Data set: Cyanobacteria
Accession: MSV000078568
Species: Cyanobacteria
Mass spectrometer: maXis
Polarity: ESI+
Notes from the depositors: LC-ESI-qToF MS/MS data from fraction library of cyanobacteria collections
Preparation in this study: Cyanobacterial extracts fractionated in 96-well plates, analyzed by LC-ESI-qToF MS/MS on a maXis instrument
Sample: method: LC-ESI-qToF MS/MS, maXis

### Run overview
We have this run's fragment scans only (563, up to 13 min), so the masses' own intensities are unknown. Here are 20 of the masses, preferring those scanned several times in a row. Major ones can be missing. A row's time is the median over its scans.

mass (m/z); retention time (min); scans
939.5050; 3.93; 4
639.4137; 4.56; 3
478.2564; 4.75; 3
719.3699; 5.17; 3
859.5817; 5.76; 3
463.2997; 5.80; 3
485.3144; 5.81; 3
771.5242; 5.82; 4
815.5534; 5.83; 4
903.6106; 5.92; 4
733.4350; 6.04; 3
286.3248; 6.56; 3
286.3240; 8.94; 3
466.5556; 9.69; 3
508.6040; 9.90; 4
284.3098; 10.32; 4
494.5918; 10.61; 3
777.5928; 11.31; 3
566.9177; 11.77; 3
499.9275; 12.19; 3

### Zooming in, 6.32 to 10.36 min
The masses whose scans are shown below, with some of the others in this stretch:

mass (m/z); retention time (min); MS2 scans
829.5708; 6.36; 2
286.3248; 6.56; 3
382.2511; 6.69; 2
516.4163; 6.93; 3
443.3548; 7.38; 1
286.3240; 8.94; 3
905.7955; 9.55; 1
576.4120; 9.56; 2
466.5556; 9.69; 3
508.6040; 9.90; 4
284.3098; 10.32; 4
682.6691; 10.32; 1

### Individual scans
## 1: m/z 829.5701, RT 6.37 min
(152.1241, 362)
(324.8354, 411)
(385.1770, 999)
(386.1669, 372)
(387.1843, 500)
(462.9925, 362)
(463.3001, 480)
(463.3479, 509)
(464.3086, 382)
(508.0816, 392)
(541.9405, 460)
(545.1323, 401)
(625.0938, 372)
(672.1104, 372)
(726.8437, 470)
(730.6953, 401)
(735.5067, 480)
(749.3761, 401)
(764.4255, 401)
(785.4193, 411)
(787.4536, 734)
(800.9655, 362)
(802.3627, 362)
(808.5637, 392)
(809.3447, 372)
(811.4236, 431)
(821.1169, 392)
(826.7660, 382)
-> A weak lead: PS 38:4, C44H78NO10P, [M+NH4]+.

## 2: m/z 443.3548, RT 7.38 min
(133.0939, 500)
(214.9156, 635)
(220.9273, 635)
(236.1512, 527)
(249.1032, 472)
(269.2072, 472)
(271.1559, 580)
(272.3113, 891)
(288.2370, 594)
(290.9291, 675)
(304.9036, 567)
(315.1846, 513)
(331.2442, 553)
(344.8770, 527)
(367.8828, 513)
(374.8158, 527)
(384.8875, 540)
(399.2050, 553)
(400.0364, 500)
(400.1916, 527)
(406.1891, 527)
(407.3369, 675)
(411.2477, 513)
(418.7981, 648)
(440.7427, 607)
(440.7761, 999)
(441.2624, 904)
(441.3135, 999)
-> Tentative composition C29H47O3+. This scan alone may not settle the call. Some main peaks are unassigned, so the spectrum may be mixed.

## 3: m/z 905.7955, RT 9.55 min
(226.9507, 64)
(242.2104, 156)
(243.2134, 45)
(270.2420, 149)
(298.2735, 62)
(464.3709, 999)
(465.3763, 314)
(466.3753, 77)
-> Tentative composition C60H105O5+. Some main peaks are unassigned, so the spectrum may be mixed.

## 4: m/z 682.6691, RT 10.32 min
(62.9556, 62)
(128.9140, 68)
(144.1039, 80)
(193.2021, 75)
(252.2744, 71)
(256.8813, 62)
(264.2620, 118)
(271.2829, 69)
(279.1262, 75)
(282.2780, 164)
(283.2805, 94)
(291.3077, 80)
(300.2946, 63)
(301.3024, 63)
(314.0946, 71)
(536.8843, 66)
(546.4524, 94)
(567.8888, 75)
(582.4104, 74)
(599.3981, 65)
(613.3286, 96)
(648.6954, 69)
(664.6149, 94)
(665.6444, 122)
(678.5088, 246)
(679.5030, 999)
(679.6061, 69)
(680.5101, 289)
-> Tentative composition C43H88NO4+. Some main peaks are unassigned, so the spectrum may be mixed.

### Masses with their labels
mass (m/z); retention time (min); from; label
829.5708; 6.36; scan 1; tentatively PS 38:4, C44H78NO10P [M+NH4]+
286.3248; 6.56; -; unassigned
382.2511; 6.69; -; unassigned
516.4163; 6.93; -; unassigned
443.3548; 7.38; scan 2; tentatively C29H47O3+ (the spectrum may be mixed)
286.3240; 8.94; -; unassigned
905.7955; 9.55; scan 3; tentatively C60H105O5+ (the spectrum may be mixed)
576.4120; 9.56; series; likely an ethoxylated polymer, one of a series 44.026 Da apart in neutral mass
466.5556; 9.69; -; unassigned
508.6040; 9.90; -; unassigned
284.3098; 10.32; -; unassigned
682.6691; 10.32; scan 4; tentatively C43H88NO4+ (the spectrum may be mixed)